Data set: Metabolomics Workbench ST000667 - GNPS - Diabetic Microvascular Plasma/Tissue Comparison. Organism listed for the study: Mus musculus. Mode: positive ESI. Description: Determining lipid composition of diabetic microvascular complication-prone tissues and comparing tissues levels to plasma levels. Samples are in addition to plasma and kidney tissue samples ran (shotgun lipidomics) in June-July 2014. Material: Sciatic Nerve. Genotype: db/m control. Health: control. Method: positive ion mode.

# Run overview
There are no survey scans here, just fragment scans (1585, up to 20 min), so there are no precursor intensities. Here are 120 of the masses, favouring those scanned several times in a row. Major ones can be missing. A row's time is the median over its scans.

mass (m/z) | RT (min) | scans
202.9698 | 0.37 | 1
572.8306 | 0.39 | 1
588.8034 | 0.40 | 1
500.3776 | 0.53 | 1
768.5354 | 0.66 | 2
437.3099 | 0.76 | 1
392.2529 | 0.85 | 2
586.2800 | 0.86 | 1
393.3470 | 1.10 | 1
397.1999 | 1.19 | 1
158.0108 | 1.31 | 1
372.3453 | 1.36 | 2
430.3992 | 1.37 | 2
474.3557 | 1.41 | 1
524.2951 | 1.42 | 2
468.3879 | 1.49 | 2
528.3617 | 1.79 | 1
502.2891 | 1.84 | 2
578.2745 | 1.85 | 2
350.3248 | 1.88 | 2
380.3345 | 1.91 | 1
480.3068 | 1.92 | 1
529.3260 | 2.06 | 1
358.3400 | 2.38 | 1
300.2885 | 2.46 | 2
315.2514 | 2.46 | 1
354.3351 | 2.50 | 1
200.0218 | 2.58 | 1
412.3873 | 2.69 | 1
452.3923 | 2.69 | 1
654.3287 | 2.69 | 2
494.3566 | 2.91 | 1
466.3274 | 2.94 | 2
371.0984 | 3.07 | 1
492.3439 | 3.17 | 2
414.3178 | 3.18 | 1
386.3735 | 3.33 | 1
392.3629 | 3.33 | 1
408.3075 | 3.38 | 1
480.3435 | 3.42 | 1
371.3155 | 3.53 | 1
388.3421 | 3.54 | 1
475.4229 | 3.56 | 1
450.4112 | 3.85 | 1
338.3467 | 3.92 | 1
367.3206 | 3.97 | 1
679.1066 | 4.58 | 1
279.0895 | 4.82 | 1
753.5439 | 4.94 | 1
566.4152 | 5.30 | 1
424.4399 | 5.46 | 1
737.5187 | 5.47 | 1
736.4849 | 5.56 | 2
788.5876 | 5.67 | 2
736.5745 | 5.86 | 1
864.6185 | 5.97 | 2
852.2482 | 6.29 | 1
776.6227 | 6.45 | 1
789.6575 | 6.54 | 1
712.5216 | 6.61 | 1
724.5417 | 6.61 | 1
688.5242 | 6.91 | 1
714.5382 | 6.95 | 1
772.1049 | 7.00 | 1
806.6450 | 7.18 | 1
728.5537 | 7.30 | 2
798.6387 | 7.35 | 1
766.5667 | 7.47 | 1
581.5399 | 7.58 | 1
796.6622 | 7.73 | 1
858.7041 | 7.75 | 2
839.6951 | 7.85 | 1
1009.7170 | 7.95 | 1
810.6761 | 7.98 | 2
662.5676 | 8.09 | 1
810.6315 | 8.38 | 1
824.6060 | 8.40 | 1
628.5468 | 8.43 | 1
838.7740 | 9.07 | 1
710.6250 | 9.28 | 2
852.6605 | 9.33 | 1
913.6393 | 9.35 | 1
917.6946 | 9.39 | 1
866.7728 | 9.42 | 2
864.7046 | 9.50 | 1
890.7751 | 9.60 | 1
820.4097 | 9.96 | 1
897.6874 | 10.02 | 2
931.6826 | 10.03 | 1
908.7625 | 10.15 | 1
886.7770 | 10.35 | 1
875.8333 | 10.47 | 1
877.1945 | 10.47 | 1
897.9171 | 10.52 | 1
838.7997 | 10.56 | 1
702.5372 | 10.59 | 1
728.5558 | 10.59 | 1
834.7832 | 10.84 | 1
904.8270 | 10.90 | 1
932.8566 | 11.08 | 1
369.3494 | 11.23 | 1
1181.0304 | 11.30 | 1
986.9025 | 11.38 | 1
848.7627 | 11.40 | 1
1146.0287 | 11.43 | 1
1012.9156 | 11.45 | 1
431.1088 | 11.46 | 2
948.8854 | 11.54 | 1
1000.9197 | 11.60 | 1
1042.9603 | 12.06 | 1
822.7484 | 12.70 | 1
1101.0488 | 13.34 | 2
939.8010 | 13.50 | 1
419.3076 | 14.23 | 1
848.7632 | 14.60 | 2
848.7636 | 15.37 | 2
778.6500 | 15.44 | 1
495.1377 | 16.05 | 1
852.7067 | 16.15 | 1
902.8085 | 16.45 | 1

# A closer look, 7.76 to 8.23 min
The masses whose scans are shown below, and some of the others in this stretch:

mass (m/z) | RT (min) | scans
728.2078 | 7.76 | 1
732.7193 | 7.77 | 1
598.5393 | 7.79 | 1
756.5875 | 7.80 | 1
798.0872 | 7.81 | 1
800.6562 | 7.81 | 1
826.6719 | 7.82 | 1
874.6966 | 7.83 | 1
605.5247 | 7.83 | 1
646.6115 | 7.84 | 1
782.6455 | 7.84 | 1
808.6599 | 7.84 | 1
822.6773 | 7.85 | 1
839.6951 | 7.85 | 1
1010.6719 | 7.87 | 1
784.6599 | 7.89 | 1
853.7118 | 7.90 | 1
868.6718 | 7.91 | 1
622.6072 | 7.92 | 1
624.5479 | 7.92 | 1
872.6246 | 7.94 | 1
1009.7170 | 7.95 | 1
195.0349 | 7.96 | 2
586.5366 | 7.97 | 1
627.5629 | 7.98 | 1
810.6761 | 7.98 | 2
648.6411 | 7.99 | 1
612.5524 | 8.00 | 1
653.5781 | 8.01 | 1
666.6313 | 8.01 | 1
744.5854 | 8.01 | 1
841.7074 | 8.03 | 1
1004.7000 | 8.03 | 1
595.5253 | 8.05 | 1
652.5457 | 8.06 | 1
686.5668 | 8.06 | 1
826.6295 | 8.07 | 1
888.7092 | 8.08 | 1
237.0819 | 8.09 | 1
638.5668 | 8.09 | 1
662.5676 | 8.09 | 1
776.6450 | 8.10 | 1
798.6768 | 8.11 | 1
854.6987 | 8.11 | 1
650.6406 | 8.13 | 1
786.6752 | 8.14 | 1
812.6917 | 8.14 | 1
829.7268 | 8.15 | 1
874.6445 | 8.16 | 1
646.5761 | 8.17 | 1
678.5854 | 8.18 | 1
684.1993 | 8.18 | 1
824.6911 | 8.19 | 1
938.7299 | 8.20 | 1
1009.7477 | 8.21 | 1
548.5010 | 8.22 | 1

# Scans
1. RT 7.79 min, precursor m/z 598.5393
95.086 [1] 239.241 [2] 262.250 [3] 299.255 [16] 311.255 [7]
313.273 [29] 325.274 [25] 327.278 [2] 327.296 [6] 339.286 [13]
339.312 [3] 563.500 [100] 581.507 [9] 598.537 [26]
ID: The fragments point to diacylglycerol: DG 16:0_17:1, C36H68O5, [M+NH4]+.
Peak formulas, by exact mass: 313.273 C19H37O3+; 325.274 C20H37O3+; 563.500 C36H67O4+ loss of H2O + NH3; 598.537 precursor

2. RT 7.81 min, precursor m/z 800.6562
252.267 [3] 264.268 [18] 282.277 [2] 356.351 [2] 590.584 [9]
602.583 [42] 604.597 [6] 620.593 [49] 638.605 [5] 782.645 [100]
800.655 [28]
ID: Composition C46H90NO9+; not identified further. Confidence 1.00. Class: Fatty Acyls.
Peak formulas, by exact mass: 264.268 C18H34N+; 602.583 C44H74+•; 620.593 C44H76O+•; 638.605 C40H80NO4+; 800.655 precursor

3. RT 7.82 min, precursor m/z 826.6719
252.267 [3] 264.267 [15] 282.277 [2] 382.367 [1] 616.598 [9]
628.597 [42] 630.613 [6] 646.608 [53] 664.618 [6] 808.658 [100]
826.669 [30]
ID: Composition C48H92NO9+; not identified further. Confidence 1.00.
Peak formulas, by exact mass: 264.267 C18H34N+; 646.608 C46H78O+•; 826.669 precursor

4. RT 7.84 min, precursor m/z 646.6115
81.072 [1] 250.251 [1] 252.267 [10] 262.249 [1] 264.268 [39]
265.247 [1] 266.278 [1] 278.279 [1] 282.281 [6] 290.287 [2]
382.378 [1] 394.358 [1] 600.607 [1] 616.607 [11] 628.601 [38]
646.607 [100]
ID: Cer 18:1;O2/24:2, C42H79NO3, [M+H]+; ceramide by its class-specific fragments.
Peak formulas, by exact mass: 264.268 C18H34N+; 282.281 C18H36NO+; 616.607 C41H78NO2+ loss of CH2O; 628.601 C42H78NO2+ loss of H2O

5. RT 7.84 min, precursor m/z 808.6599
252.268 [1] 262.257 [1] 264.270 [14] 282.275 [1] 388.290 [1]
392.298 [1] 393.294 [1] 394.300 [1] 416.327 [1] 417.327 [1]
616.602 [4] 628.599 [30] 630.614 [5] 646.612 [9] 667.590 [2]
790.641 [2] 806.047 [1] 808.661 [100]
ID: Lipid: HexCer 18:1;O2/24:2 (C48H89NO8, [M+H]+).
Peak formulas, by exact mass: 252.268 C17H34N+; 264.270 C18H34N+; 616.602 C41H78NO2+; 630.614 C46H78+•; 646.612 C42H80NO3+; 667.590 C41H79O6+; 808.661 precursor

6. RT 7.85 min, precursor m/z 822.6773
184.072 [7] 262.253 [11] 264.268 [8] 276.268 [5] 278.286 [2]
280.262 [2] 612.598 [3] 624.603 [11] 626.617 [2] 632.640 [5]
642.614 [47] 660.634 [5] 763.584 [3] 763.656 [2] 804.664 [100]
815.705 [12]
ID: Composition C49H92NO8+; not identified further.

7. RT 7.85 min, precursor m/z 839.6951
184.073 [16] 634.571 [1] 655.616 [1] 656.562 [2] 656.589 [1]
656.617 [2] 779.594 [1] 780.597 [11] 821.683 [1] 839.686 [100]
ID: SM 44:3;O2, C49H95N2O6P, [M+H]+; sphingomyelin by its class-specific fragments.
Peak formulas, by exact mass: 184.073 C5H15NO4P+

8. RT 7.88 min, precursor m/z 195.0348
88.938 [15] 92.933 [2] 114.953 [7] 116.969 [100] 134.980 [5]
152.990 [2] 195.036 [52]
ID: Likely inorganic or metal-containing ion. Confidence 0.80.

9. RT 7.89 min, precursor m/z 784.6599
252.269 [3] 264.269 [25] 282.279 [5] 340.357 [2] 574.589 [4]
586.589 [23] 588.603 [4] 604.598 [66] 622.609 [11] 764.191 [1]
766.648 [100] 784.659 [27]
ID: Composition C46H90NO8+; not identified further.

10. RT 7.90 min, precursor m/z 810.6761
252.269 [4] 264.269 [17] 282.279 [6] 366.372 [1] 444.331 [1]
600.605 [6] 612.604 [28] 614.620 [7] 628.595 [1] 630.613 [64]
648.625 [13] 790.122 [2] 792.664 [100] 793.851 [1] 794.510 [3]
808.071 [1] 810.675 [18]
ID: Composition C48H92NO8+; not identified further. Confidence 1.00.
Peak formulas, by exact mass: 252.269 C17H34N+; 264.269 C18H34N+; 282.279 C18H36NO+; 600.605 C41H78NO+; 614.620 C42H80NO+; 630.613 C46H78+•; 648.625 C42H82NO3+; 810.675 precursor

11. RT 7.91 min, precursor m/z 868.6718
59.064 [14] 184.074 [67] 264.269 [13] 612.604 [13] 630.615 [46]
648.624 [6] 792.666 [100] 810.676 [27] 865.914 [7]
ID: phosphatidylcholine; PC 42:3; C50H94NO8P; [M+H]+.
Peak formulas, by exact mass: 184.074 C5H15NO4P+; 264.269 C18H34N+; 792.666 C48H91NO5P+ loss of C2H4O3; 810.676 C48H93NO6P+ loss of C2H2O2

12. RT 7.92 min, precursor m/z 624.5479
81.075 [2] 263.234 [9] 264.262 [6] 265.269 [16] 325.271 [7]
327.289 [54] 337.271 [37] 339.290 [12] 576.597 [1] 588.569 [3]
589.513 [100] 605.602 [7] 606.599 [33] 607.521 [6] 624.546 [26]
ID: Composition C38H74NO5+; not identified further. This scan alone may not settle the call.

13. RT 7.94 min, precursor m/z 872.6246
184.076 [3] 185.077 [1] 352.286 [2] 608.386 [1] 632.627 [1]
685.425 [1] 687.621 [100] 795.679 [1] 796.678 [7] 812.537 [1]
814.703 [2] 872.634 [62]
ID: Composition C48H91NO10P+; not identified further. Confidence 1.00. Class: Glycerophospholipids.

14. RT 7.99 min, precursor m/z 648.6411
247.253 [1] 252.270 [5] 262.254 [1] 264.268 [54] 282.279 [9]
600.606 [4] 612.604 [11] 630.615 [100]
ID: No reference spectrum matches. Ranked ion formulas (unconfirmed): C46H82N+, score 0.70. The first would be C46H78 as [M+NH4]+. If C46H82N+: peaks explained: 264.268 C18H34N+, 252.270 C17H34N+.

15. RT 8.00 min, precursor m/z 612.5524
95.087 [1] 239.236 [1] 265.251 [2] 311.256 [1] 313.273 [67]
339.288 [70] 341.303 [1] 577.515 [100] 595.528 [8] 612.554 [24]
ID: DG 16:0_18:1, C37H70O5, [M+NH4]+; diacylglycerol by its class-specific fragments.
Peak formulas, by exact mass: 313.273 C19H37O3+; 339.288 C21H39O3+; 595.528 C37H71O5+ loss of NH3; 612.554 precursor

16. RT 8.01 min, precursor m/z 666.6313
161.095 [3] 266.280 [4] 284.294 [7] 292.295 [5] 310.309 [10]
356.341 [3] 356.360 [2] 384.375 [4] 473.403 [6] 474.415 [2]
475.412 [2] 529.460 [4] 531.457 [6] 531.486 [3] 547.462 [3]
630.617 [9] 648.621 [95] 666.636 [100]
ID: Tentative composition C42H84NO4+. This scan alone may not settle the call.

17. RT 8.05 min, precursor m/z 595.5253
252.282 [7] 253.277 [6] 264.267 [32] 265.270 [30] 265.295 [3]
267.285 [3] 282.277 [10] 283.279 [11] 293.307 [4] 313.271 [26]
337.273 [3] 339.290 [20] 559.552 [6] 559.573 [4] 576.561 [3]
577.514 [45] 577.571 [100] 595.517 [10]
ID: Comes out with scan 15, and the two masses fit one molecule, C37H70O5, as [M+NH4]+ there and [M+H]+ here. So this ion is probably C37H71O5+.

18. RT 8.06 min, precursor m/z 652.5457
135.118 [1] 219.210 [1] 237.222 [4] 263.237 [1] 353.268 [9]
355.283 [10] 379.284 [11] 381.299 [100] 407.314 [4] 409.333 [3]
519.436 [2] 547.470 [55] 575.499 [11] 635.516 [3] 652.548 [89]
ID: Tentative composition C39H74NO6+.
Peak formulas, by exact mass: 353.268 C21H37O4+; 355.283 C21H39O4+; 379.284 C23H39O4+; 381.299 C23H41O4+; 547.470 C35H63O4+; 652.548 precursor

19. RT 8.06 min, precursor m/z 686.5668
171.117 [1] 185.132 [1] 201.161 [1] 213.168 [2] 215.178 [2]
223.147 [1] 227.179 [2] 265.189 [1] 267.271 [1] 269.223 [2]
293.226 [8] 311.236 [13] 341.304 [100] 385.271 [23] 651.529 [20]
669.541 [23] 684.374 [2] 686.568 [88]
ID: C43H72O5, [M+NH4]+: DG 18:0_22:6 or an isomer (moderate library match). (diacylglycerol).
Peak formulas, by exact mass: 171.117 C13H15+; 185.132 C14H17+; 227.179 C17H23+; 293.226 C22H29+; 311.236 C22H31O+; 341.304 C21H41O3+; 686.568 precursor

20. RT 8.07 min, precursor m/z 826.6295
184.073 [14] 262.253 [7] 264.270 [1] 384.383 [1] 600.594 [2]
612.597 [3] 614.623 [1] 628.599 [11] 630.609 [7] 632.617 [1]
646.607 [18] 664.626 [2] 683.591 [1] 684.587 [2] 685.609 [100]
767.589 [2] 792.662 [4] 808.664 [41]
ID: Precursor ion composition C47H89NO8P+; no structure assigned.
Peak formulas, by exact mass: 184.073 C5H15NO4P+; 262.253 C18H32N+

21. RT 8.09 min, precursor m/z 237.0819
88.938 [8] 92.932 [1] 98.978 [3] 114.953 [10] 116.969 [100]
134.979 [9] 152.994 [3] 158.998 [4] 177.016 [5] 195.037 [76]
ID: Likely inorganic or metal-containing ion. Confidence 0.93.

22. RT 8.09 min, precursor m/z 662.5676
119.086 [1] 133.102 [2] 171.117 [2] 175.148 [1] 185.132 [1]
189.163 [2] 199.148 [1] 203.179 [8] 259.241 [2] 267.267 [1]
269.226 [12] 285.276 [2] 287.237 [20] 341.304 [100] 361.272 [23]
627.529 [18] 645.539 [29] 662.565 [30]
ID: Tentative composition C41H76NO5+.
Peak formulas, by exact mass: 203.179 C15H23+; 269.226 C20H29+; 287.237 C20H31O+; 341.304 C21H41O3+; 361.272 C23H37O3+

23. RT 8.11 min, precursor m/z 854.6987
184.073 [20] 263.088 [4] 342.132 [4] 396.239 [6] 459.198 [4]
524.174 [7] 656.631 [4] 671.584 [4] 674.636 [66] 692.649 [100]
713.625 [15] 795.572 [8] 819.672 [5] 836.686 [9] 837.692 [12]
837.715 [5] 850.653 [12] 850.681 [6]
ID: Tentative composition C50H96NO9+. This scan alone may not settle the call. Confidence 0.81.
Peak formulas, by exact mass: 396.239 C21H34NO6+; 674.636 C48H82O+•; 692.649 C48H84O2+•; 713.625 C43H85O7+; 819.672 C50H91O8+ loss of H2O + NH3

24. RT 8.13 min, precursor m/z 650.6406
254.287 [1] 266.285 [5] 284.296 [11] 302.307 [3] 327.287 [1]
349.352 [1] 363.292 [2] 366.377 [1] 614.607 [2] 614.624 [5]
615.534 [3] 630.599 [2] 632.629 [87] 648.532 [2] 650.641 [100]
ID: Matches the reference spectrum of Cer 42:1;O2: C42H83NO3, ion [M+H]+. Only the total of carbons and double bonds is known.
Peak formulas, by exact mass: 254.287 C17H36N+; 266.285 C18H36N+; 284.296 C18H38NO+; 302.307 C18H40NO2+; 614.624 C42H80NO+ loss of 2 H2O; 650.641 precursor

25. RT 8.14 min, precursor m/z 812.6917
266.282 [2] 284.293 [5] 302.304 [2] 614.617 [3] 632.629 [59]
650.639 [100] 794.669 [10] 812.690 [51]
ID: [M+H]+ of C48H93NO8. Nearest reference: HexCer 42:1;O2; the fit is partial. Belongs to hexosylceramide.
Peak formulas, by exact mass: 284.293 C18H38NO+; 302.304 C18H40NO2+; 632.629 C46H80+•; 650.639 C46H82O+•; 812.690 precursor

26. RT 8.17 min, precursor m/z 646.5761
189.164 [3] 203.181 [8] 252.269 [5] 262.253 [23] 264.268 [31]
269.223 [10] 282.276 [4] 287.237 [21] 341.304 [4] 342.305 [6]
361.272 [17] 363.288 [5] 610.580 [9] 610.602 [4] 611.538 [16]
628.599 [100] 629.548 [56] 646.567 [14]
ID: Composition C41H76NO4+; not identified further. Confidence 0.95.
Peak formulas, by exact mass: 203.181 C15H23+; 252.269 C17H34N+; 262.253 C18H32N+; 264.268 C18H34N+; 287.237 C20H31O+; 361.272 C23H37O3+; 363.288 C23H39O3+; 611.538 C41H71O3+ loss of H2O + NH3; 629.548 C41H73O4+ loss of NH3

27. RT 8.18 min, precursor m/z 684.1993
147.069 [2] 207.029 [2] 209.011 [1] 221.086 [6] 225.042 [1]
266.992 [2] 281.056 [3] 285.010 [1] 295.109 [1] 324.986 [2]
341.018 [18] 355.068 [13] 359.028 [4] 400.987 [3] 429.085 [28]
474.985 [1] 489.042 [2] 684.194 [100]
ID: Likely siloxane background ion. Confidence 0.95.

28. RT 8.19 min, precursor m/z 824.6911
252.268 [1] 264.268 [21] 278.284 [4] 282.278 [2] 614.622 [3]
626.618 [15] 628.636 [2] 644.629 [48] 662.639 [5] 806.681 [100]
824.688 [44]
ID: Composition C49H94NO8+; not identified further.

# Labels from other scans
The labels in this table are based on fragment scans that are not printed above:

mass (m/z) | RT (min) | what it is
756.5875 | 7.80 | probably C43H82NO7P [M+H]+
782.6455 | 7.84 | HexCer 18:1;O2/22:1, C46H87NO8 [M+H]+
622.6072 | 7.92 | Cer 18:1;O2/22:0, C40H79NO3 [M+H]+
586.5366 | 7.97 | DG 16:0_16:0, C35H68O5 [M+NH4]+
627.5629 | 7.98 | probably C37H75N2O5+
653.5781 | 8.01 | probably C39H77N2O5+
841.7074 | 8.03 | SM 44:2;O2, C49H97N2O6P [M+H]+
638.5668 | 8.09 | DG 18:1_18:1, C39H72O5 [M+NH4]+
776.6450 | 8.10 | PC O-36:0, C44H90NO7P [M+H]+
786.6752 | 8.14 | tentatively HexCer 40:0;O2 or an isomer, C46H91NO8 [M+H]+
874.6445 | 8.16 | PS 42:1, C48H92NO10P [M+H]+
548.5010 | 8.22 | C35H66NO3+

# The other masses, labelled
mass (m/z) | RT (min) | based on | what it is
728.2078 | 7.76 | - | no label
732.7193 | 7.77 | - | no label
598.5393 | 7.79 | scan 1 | DG 16:0_17:1, C36H68O5 [M+NH4]+
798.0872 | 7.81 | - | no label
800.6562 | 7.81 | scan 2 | C46H90NO9+
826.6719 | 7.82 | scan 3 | C48H92NO9+
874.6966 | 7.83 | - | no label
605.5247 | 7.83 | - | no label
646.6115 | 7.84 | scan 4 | Cer 18:1;O2/24:2, C42H79NO3 [M+H]+
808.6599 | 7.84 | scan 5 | HexCer 18:1;O2/24:2, C48H89NO8 [M+H]+
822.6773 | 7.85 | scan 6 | probably C49H92NO8+
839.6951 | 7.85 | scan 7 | SM 44:3;O2, C49H95N2O6P [M+H]+
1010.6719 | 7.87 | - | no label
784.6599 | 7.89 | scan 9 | probably C46H90NO8+
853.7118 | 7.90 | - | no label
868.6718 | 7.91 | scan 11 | PC 42:3, C50H94NO8P [M+H]+
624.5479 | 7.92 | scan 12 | probably C38H74NO5+
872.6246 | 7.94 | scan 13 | C48H91NO10P+
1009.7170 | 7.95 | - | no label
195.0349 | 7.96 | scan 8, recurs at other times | probably an inorganic or metal-containing ion (perhaps background, or a peak's tail)
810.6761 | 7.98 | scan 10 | C48H92NO8+
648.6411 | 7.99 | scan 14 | no label
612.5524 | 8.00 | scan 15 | DG 16:0_18:1, C37H70O5 [M+NH4]+
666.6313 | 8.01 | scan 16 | tentatively C42H84NO4+
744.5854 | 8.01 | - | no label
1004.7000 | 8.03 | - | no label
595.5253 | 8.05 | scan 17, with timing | probably [M+H]+ of the molecule that gives 612.5524 (DG 16:0_18:1)
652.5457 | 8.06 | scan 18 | tentatively C39H74NO6+
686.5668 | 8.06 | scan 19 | tentatively DG 18:0_22:6 or an isomer, C43H72O5 [M+NH4]+
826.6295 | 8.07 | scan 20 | C47H89NO8P+
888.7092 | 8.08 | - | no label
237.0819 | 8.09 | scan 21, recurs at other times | probably an inorganic or metal-containing ion (perhaps background, or a peak's tail)
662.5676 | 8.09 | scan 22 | tentatively C41H76NO5+
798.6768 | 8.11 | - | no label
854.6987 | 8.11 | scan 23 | tentatively C50H96NO9+
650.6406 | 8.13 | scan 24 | putatively Cer 42:1;O2, C42H83NO3 [M+H]+
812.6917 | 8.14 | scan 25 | tentatively HexCer 42:1;O2 or an isomer, C48H93NO8 [M+H]+
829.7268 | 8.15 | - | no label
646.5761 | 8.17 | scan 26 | C41H76NO4+
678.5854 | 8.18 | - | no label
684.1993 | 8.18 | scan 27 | probably a siloxane background ion
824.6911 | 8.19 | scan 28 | probably C49H94NO8+
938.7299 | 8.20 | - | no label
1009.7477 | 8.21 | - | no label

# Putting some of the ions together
- At 8.00 min, 2 masses probably come from one molecule, DG 16:0_18:1 (C37H70O5): 612.5524 [M+NH4]+ and 595.5253 [M+H]+.